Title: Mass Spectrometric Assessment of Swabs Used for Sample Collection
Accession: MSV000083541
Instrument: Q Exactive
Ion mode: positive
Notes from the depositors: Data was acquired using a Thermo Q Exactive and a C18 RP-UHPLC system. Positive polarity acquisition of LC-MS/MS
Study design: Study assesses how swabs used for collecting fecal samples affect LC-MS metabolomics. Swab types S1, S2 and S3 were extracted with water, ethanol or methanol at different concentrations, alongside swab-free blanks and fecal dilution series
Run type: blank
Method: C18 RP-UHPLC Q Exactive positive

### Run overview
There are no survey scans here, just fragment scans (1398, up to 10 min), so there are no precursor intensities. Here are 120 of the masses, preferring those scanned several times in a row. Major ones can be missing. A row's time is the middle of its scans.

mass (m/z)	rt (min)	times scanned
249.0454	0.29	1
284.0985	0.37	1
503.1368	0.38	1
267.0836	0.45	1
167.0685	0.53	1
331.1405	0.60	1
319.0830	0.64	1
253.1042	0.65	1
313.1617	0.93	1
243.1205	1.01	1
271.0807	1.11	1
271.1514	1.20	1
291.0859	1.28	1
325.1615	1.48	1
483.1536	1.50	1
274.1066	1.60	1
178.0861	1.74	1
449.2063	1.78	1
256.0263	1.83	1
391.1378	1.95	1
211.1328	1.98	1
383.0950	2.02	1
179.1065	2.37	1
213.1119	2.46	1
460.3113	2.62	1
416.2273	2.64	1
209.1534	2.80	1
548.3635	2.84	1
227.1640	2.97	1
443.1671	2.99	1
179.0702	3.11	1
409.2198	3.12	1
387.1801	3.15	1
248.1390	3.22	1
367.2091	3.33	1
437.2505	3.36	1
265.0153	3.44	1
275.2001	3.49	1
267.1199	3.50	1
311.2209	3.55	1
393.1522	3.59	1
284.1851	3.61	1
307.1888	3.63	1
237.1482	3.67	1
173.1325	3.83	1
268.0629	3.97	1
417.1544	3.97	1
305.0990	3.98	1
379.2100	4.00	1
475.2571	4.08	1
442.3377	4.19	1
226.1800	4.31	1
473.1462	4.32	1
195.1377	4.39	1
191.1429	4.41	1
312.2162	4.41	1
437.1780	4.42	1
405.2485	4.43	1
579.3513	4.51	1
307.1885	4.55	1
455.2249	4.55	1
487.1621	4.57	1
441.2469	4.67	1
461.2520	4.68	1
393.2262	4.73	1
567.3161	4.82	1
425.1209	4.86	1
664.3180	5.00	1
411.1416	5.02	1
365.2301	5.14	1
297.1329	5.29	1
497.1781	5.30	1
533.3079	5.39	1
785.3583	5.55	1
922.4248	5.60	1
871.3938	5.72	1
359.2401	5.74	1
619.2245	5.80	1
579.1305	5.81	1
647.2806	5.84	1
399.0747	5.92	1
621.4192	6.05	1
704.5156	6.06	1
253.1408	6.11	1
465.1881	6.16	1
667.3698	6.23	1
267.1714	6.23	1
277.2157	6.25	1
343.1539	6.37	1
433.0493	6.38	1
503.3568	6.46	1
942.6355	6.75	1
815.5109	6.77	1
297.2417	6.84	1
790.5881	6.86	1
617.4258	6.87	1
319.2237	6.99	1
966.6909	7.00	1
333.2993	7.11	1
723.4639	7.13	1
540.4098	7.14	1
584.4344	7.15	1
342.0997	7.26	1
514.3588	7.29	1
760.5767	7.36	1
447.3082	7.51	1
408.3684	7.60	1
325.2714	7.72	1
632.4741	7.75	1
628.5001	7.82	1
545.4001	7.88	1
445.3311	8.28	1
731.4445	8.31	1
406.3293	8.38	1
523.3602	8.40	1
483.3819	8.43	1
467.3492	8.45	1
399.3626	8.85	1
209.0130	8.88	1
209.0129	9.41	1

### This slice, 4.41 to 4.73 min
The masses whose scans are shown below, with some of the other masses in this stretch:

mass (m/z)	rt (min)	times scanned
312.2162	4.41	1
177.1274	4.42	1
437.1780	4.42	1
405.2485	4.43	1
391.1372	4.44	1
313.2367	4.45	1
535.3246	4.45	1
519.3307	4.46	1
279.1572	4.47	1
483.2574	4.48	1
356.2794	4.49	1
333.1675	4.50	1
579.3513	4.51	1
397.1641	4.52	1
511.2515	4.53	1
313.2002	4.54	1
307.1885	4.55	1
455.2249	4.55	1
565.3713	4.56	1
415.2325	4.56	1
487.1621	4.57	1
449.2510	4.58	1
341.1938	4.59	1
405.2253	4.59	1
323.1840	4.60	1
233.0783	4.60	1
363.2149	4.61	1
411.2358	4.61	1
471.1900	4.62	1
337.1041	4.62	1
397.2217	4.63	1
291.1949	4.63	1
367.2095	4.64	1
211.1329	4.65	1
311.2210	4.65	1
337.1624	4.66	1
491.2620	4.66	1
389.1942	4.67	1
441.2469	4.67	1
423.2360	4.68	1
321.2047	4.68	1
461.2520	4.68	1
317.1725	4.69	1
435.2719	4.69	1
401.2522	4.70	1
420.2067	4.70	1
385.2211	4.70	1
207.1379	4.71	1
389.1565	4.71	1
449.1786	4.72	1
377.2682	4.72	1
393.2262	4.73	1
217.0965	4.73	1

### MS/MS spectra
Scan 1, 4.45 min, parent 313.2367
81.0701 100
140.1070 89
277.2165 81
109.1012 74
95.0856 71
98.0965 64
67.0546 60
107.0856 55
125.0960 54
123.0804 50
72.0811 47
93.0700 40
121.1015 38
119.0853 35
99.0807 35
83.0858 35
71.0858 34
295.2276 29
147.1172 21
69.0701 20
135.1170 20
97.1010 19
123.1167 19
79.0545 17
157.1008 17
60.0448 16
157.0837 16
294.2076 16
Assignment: Likely formula C18H32O4 ([M+H]+, ion C18H33O4+). Estimated probability 0.75.
Assigned peaks:
- 67.0546 C5H7+
- 69.0701 C5H9+
- 71.0858 C5H11+
- 79.0545 C6H7+
- 81.0701 C6H9+
- 83.0858 C6H11+
- 93.0700 C7H9+
- 95.0856 C7H11+
- 97.1010 C7H13+
- 99.0807 C6H11O+
- 107.0856 C8H11+
- 109.1012 C8H13+
- 119.0853 C9H11+
- 121.1015 C9H13+
- 123.0804 C8H11O+
- 123.1167 C9H15+
- 125.0960 C8H13O+
- 135.1170 C10H15+
- 147.1172 C11H15+
- 157.1008 C12H13+
- 277.2165 C18H29O2+ loss of 2 H2O
- 295.2276 C18H31O3+ loss of H2O

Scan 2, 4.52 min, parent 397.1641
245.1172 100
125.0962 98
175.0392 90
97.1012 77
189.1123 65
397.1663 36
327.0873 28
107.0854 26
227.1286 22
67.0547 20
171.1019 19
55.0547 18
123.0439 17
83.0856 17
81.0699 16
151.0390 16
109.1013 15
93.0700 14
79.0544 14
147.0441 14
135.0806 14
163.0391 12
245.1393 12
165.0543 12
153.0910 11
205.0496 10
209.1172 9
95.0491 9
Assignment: Best ion formula, uncertain: C23H25O6+. Estimated probability 0.56.
Assigned peaks:
- 55.0547 C4H7+
- 67.0547 C5H7+
- 79.0544 C6H7+
- 81.0699 C6H9+
- 83.0856 C6H11+
- 93.0700 C7H9+
- 95.0491 C6H7O+
- 97.1012 C7H13+
- 107.0854 C8H11+
- 109.1013 C8H13+
- 123.0439 C7H7O2+
- 125.0962 C8H13O+
- 135.0806 C9H11O+
- 147.0441 C9H7O2+
- 151.0390 C8H7O3+
- 153.0910 C9H13O2+
- 163.0391 C9H7O3+
- 165.0543 C9H9O3+
- 171.1019 C9H15O3+
- 175.0392 C10H7O3+
- 189.1123 C9H17O4+
- 205.0496 C11H9O4+
- 209.1172 C12H17O3+
- 227.1286 C12H19O4+
- 245.1172 C15H17O3+
- 327.0873 C18H15O6+ loss of C5H10
- 397.1663 C23H25O6+ precursor

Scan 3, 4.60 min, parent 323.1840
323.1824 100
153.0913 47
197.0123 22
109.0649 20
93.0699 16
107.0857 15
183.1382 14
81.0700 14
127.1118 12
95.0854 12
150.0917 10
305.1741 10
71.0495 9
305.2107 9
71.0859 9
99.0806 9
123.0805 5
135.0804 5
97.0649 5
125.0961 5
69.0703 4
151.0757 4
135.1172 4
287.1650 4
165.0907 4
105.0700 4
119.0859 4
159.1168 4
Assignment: Losses from the precursor: H2O to 305.1741. Fragments with one fitting formula: 159.1168 C12H15+, 151.0757 C9H11O2+, 150.0917 C9H12NO+, 135.1172 C10H15+, 135.0804 C9H11O+, 127.1118 C8H15O+, 125.0961 C8H13O+, 123.0805 C8H11O+, 119.0859 C9H11+, 109.0649 C7H9O+, 107.0857 C8H11+, 105.0700 C8H9+, 99.0806 C6H11O+, 97.0649 C6H9O+, 95.0854 C7H11+, 93.0699 C7H9+, 81.0700 C6H9+, 71.0859 C5H11+, 71.0495 C4H7O+, 69.0703 C5H9+.

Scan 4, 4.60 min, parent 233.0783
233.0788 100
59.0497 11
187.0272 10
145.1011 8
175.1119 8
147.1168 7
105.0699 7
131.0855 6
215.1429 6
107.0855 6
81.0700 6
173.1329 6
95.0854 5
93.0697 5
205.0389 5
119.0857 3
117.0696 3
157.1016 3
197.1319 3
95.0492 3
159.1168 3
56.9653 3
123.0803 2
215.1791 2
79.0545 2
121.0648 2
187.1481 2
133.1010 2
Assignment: Likely formula C11H14O4 ([M+Na]+, ion C11H14NaO4+). Estimated probability 0.80.
Assigned peaks:
- 59.0497 C3H7O+
- 79.0545 C6H7+
- 81.0700 C6H9+
- 93.0697 C7H9+
- 95.0492 C6H7O+
- 95.0854 C7H11+
- 105.0699 C8H9+
- 107.0855 C8H11+
- 117.0696 C9H9+
- 119.0857 C9H11+
- 121.0648 C8H9O+
- 123.0803 C8H11O+
- 131.0855 C10H11+
- 233.0788 C11H14NaO4+ precursor

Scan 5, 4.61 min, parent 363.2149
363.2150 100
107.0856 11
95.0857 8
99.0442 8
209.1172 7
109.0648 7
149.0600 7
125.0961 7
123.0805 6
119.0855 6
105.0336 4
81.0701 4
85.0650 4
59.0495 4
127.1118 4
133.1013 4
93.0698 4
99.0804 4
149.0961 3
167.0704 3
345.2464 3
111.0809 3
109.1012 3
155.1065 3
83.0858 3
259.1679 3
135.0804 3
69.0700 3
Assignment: Best ion formula, uncertain: C21H31O5+. Estimated probability 0.58.
Assigned peaks:
- 59.0495 C3H7O+
- 69.0700 C5H9+
- 81.0701 C6H9+
- 83.0858 C6H11+
- 85.0650 C5H9O+
- 93.0698 C7H9+
- 95.0857 C7H11+
- 99.0442 C5H7O2+
- 99.0804 C6H11O+
- 105.0336 C7H5O+
- 107.0856 C8H11+
- 109.0648 C7H9O+
- 109.1012 C8H13+
- 111.0809 C7H11O+
- 119.0855 C9H11+
- 123.0805 C8H11O+
- 125.0961 C8H13O+
- 127.1118 C8H15O+
- 133.1013 C10H13+
- 135.0804 C9H11O+
- 149.0600 C9H9O2+
- 149.0961 C10H13O+
- 155.1065 C9H15O2+
- 167.0704 C9H11O3+
- 209.1172 C12H17O3+
- 363.2150 C21H31O5+ precursor

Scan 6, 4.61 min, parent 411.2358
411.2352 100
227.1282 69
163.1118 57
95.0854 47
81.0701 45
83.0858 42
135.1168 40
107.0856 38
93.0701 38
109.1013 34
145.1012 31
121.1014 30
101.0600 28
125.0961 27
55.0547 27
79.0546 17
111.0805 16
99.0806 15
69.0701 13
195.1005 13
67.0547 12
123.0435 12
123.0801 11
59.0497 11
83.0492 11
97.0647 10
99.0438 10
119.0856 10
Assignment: Fragments with one fitting formula: 163.1118 C11H15O+, 145.1012 C11H13+, 135.1168 C10H15+, 125.0961 C8H13O+, 121.1014 C9H13+, 119.0856 C9H11+, 111.0805 C7H11O+, 109.1013 C8H13+, 107.0856 C8H11+, 101.0600 C5H9O2+, 99.0806 C6H11O+, 97.0647 C6H9O+, 95.0854 C7H11+, 93.0701 C7H9+, 83.0858 C6H11+, 83.0492 C5H7O+, 81.0701 C6H9+, 79.0546 C6H7+, 69.0701 C5H9+, 67.0547 C5H7+, 59.0497 C3H7O+, 55.0547 C4H7+. Tentative formulas, best first: C22H35O7+, score 0.31. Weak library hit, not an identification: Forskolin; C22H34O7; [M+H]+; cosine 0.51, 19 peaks. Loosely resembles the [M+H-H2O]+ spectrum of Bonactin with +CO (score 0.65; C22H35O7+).

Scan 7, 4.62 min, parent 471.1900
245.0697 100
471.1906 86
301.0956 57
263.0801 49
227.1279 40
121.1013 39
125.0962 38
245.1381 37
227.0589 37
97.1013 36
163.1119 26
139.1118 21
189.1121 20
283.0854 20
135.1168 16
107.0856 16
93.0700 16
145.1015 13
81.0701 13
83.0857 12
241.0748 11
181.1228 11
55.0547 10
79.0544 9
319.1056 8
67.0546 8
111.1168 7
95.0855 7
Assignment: Fragments with one fitting formula: 163.1119 C11H15O+, 145.1015 C11H13+, 139.1118 C9H15O+, 135.1168 C10H15+, 125.0962 C8H13O+, 121.1013 C9H13+, 111.1168 C8H15+, 107.0856 C8H11+, 97.1013 C7H13+, 95.0855 C7H11+, 93.0700 C7H9+, 83.0857 C6H11+, 81.0701 C6H9+, 79.0544 C6H7+, 67.0546 C5H7+, 55.0547 C4H7+. Tentative formulas, best first: C20H31N4O7S+, score 0.09.

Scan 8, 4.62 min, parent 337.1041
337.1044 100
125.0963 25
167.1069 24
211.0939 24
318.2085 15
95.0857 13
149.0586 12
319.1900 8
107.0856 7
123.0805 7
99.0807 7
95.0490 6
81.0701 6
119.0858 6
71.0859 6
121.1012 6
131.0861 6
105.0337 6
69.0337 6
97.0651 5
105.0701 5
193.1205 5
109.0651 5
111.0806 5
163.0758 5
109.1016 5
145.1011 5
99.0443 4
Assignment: Best ion formula, uncertain: C18H18NaO5+. This spectrum alone may not be enough to confirm it. Estimated probability 0.65.
Assigned peaks:
- 69.0337 C4H5O+
- 71.0859 C5H11+
- 81.0701 C6H9+
- 95.0490 C6H7O+
- 95.0857 C7H11+
- 97.0651 C6H9O+
- 99.0443 C5H7O2+
- 99.0807 C6H11O+
- 105.0337 C7H5O+
- 105.0701 C8H9+
- 107.0856 C8H11+
- 109.0651 C7H9O+
- 109.1016 C8H13+
- 111.0806 C7H11O+
- 119.0858 C9H11+
- 121.1012 C9H13+
- 123.0805 C8H11O+
- 125.0963 C8H13O+
- 131.0861 C10H11+
- 145.1011 C11H13+
- 163.0758 C10H11O2+
- 167.1069 C10H15O2+
- 337.1044 C18H18NaO5+ precursor

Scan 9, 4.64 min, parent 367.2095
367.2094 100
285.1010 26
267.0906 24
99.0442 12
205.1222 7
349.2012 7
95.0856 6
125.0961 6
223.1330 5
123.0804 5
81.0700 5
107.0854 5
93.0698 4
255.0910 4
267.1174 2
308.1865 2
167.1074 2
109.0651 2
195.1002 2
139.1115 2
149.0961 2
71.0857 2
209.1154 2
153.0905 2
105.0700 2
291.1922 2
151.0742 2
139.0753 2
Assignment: Fragments with one fitting formula: 167.1074 C10H15O2+, 149.0961 C10H13O+, 125.0961 C8H13O+, 123.0804 C8H11O+, 109.0651 C7H9O+, 107.0854 C8H11+, 105.0700 C8H9+, 99.0442 C5H7O2+, 95.0856 C7H11+, 93.0698 C7H9+, 81.0700 C6H9+, 71.0857 C5H11+.

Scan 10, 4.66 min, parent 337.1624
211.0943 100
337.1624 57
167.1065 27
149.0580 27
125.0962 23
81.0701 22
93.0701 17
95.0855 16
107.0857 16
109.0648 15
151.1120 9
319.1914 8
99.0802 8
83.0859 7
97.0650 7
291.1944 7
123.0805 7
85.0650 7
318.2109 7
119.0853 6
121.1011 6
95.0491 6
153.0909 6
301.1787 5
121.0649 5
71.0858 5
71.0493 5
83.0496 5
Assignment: Likely formula C16H26O6 ([M+Na]+, ion C16H26NaO6+). Estimated probability 0.83.
Assigned peaks:
- 71.0493 C4H7O+
- 71.0858 C5H11+
- 81.0701 C6H9+
- 83.0496 C5H7O+
- 83.0859 C6H11+
- 85.0650 C5H9O+
- 93.0701 C7H9+
- 95.0491 C6H7O+
- 95.0855 C7H11+
- 97.0650 C6H9O+
- 99.0802 C6H11O+
- 107.0857 C8H11+
- 109.0648 C7H9O+
- 119.0853 C9H11+
- 121.0649 C8H9O+
- 121.1011 C9H13+
- 123.0805 C8H11O+
- 125.0962 C8H13O+
- 149.0580 C7H10NaO2+
- 151.1120 C10H15O+
- 153.0909 C9H13O2+
- 167.1065 C10H15O2+
- 211.0943 C9H16NaO4+
- 337.1624 C16H26NaO6+ precursor

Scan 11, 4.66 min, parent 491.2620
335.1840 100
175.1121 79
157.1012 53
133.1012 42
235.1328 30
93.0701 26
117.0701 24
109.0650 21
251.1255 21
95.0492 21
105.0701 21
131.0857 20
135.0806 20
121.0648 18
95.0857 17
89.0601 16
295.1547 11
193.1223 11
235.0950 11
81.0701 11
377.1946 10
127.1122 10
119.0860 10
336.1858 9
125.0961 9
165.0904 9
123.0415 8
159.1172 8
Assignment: Fragments with one fitting formula: 159.1172 C12H15+, 157.1012 C12H13+, 135.0806 C9H11O+, 133.1012 C10H13+, 131.0857 C10H11+, 127.1122 C8H15O+, 125.0961 C8H13O+, 121.0648 C8H9O+, 119.0860 C9H11+, 117.0701 C9H9+, 109.0650 C7H9O+, 105.0701 C8H9+, 95.0857 C7H11+, 95.0492 C6H7O+, 93.0701 C7H9+, 89.0601 C4H9O2+, 81.0701 C6H9+. Tentative formulas, best first: C25H40NaO8+, score 0.12.

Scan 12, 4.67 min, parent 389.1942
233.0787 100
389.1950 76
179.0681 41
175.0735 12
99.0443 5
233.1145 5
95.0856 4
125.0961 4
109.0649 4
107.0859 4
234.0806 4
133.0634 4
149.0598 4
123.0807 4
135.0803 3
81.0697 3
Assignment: Best ion formula, uncertain: C20H30NaO6+. Estimated probability 0.51.
Assigned peaks:
- 95.0856 C7H11+
- 99.0443 C5H7O2+
- 125.0961 C8H13O+
- 175.0735 C9H12NaO2+
- 179.0681 C8H12NaO3+
- 233.0787 C11H14NaO4+
- 233.1145 C12H18NaO3+
- 389.1950 C20H30NaO6+ precursor

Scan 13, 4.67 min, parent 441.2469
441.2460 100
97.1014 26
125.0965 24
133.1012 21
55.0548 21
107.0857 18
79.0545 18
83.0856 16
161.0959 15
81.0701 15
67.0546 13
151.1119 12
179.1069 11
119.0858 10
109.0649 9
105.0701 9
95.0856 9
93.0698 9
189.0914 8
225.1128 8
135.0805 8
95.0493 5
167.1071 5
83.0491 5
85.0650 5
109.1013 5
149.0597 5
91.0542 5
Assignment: Best ion formula, uncertain: C21H38NaO8+. Another ion of the same compound would help confirm this. Estimated probability 0.52.
Assigned peaks:
- 55.0548 C4H7+
- 67.0546 C5H7+
- 79.0545 C6H7+
- 81.0701 C6H9+
- 83.0491 C5H7O+
- 83.0856 C6H11+
- 85.0650 C5H9O+
- 91.0542 C7H7+
- 93.0698 C7H9+
- 95.0493 C6H7O+
- 95.0856 C7H11+
- 97.1014 C7H13+
- 105.0701 C8H9+
- 107.0857 C8H11+
- 109.0649 C7H9O+
- 109.1013 C8H13+
- 119.0858 C9H11+
- 125.0965 C8H13O+
- 133.1012 C10H13+
- 135.0805 C9H11O+
- 149.0597 C9H9O2+
- 151.1119 C10H15O+
- 161.0959 C11H13O+
- 167.1071 C10H15O2+
- 179.1069 C11H15O2+
- 189.0914 C12H13O2+
- 225.1128 C12H17O4+
- 441.2460 C21H38NaO8+ precursor

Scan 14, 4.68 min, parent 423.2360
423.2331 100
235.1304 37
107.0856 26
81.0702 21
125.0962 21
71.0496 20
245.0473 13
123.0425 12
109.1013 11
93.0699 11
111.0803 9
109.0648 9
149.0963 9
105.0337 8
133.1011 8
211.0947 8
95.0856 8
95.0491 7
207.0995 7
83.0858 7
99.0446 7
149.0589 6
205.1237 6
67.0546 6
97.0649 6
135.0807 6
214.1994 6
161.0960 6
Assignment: Fragments with one fitting formula: 149.0963 C10H13O+, 135.0807 C9H11O+, 133.1011 C10H13+, 125.0962 C8H13O+, 111.0803 C7H11O+, 109.1013 C8H13+, 109.0648 C7H9O+, 107.0856 C8H11+, 99.0446 C5H7O2+, 97.0649 C6H9O+, 95.0856 C7H11+, 95.0491 C6H7O+, 93.0699 C7H9+, 83.0858 C6H11+, 81.0702 C6H9+, 71.0496 C4H7O+, 67.0546 C5H7+.

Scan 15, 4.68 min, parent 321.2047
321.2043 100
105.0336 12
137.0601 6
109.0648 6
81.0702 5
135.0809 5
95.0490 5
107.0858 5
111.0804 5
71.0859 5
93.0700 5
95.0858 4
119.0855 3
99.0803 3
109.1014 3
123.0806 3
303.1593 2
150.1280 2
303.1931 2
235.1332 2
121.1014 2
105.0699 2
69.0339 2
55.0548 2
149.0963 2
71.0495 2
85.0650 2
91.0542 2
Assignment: Likely formula C19H28O4 ([M+H]+, ion C19H29O4+). Estimated probability 0.77.
Assigned peaks:
- 55.0548 C4H7+
- 69.0339 C4H5O+
- 71.0495 C4H7O+
- 71.0859 C5H11+
- 81.0702 C6H9+
- 85.0650 C5H9O+
- 91.0542 C7H7+
- 93.0700 C7H9+
- 95.0490 C6H7O+
- 95.0858 C7H11+
- 99.0803 C6H11O+
- 105.0336 C7H5O+
- 105.0699 C8H9+
- 107.0858 C8H11+
- 109.0648 C7H9O+
- 109.1014 C8H13+
- 111.0804 C7H11O+
- 119.0855 C9H11+
- 121.1014 C9H13+
- 123.0806 C8H11O+
- 135.0809 C9H11O+
- 137.0601 C8H9O2+
- 149.0963 C10H13O+
- 235.1332 C14H19O3+ loss of C5H10O
- 321.2043 C19H29O4+ precursor

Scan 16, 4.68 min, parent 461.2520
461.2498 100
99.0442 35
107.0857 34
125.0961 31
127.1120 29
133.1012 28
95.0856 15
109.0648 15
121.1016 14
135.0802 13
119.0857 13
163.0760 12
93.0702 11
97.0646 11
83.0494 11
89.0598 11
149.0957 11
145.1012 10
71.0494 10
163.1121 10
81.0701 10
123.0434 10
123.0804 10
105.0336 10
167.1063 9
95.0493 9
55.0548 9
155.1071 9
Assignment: Tentative formulas, best first: C26H37O7+, score 0.71. If C26H37O7+: fragments: 167.1063 C10H15O2+, 163.1121 C11H15O+, 163.0760 C10H11O2+, 155.1071 C9H15O2+, 149.0957 C10H13O+, 145.1012 C11H13+, 135.0802 C9H11O+, 133.1012 C10H13+, 127.1120 C8H15O+, 125.0961 C8H13O+, 123.0804 C8H11O+, 123.0434 C7H7O2+, 121.1016 C9H13+, 119.0857 C9H11+, 109.0648 C7H9O+, 107.0857 C8H11+, 105.0336 C7H5O+, 99.0442 C5H7O2+, 97.0646 C6H9O+, 95.0856 C7H11+, 95.0493 C6H7O+, 93.0702 C7H9+, 83.0494 C5H7O+, 81.0701 C6H9+, 71.0494 C4H7O+, 55.0548 C4H7+.

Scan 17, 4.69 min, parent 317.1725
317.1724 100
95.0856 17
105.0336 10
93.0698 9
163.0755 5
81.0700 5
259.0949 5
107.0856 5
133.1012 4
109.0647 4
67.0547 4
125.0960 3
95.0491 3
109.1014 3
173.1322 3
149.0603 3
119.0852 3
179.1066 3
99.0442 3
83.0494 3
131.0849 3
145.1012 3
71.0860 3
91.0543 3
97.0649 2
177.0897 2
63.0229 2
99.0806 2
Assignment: Best ion formula, uncertain: C17H26NaO4+. Estimated probability 0.87.
Assigned peaks:
- 63.0229 C5H3+
- 67.0547 C5H7+
- 71.0860 C5H11+
- 81.0700 C6H9+
- 83.0494 C5H7O+
- 91.0543 C7H7+
- 93.0698 C7H9+
- 95.0491 C6H7O+
- 95.0856 C7H11+
- 97.0649 C6H9O+
- 99.0442 C5H7O2+
- 99.0806 C6H11O+
- 105.0336 C7H5O+
- 107.0856 C8H11+
- 109.0647 C7H9O+
- 109.1014 C8H13+
- 119.0852 C9H11+
- 125.0960 C8H13O+
- 131.0849 C10H11+
- 133.1012 C10H13+
- 145.1012 C11H13+
- 149.0603 C9H9O2+
- 163.0755 C10H11O2+
- 173.1322 C13H17+
- 179.1066 C11H15O2+
- 259.0949 C13H16NaO4+ loss of C4H10
- 317.1724 C17H26NaO4+ precursor

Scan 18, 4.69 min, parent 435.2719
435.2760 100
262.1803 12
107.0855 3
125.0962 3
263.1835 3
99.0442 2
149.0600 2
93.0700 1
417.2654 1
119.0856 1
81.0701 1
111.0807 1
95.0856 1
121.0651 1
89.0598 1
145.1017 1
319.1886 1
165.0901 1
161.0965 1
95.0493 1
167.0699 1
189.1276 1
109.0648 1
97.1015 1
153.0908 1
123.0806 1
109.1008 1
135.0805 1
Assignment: Fragments with one fitting formula: 145.1017 C11H13+, 135.0805 C9H11O+, 125.0962 C8H13O+, 123.0806 C8H11O+, 121.0651 C8H9O+, 119.0856 C9H11+, 111.0807 C7H11O+, 109.1008 C8H13+, 109.0648 C7H9O+, 107.0855 C8H11+, 99.0442 C5H7O2+, 97.1015 C7H13+, 95.0856 C7H11+, 95.0493 C6H7O+, 93.0700 C7H9+, 89.0598 C4H9O2+, 81.0701 C6H9+.

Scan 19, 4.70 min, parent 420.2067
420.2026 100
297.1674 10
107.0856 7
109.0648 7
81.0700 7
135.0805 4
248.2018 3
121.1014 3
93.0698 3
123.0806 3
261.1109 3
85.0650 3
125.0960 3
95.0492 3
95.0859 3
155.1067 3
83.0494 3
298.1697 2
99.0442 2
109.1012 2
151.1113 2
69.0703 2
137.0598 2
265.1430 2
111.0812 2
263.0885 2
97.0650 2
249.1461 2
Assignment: Best ion formula, uncertain: C21H32NaO7+. The selected precursor is its M+1 isotope peak. Estimated probability 0.53.

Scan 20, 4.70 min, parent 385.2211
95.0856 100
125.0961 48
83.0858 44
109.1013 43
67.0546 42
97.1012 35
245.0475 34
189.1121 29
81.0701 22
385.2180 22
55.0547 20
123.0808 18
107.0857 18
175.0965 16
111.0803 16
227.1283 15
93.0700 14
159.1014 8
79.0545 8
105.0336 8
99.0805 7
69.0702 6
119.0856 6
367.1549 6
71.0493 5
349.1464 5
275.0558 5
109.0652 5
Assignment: Best ion formula, uncertain: C20H33O7+. A better scan would help confirm this. Estimated probability 0.67.
Assigned peaks:
- 55.0547 C4H7+
- 67.0546 C5H7+
- 69.0702 C5H9+
- 71.0493 C4H7O+
- 79.0545 C6H7+
- 81.0701 C6H9+
- 83.0858 C6H11+
- 93.0700 C7H9+
- 95.0856 C7H11+
- 97.1012 C7H13+
- 99.0805 C6H11O+
- 105.0336 C7H5O+
- 107.0857 C8H11+
- 109.0652 C7H9O+
- 109.1013 C8H13+
- 111.0803 C7H11O+
- 119.0856 C9H11+
- 123.0808 C8H11O+
- 125.0961 C8H13O+
- 159.1014 C8H15O3+
- 175.0965 C8H15O4+
- 189.1121 C9H17O4+
- 227.1283 C12H19O4+
- 385.2180 C20H33O7+ precursor

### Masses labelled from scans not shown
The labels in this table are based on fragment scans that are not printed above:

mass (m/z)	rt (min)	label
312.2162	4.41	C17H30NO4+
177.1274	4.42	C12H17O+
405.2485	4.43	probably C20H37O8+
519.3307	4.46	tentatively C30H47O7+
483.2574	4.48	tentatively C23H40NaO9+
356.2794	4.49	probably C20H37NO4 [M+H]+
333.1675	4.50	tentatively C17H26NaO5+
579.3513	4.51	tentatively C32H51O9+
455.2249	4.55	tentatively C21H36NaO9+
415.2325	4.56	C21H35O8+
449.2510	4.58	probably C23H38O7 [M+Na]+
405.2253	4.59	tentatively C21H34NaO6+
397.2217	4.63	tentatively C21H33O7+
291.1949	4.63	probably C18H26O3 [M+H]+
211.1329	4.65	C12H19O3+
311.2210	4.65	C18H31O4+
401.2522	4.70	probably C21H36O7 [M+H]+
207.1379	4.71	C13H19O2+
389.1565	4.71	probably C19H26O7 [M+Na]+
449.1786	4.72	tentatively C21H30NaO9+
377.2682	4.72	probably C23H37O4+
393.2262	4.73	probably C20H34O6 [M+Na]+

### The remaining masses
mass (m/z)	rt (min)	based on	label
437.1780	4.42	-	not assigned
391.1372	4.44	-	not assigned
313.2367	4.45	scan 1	probably C18H32O4 [M+H]+
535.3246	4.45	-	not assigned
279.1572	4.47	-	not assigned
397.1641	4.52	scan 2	tentatively C23H25O6+
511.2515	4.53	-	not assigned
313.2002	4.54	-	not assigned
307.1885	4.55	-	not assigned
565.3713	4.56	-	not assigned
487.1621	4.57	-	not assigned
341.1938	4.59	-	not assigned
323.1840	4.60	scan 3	not assigned
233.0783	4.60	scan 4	probably C11H14O4 [M+Na]+
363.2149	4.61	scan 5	tentatively C21H31O5+
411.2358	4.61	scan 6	not assigned
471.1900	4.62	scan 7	not assigned
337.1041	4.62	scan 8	tentatively C18H18NaO5+
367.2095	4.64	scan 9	not assigned
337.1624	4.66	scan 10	probably C16H26O6 [M+Na]+
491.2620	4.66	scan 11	not assigned
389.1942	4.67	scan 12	tentatively C20H30NaO6+
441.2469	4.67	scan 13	tentatively C21H38NaO8+
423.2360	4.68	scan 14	not assigned
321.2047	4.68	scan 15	probably C19H28O4 [M+H]+
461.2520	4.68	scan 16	not assigned
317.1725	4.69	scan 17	tentatively C17H26NaO4+
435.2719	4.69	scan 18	not assigned
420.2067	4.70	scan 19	perhaps an isotope peak of C21H32NaO7+
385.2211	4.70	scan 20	tentatively C20H33O7+
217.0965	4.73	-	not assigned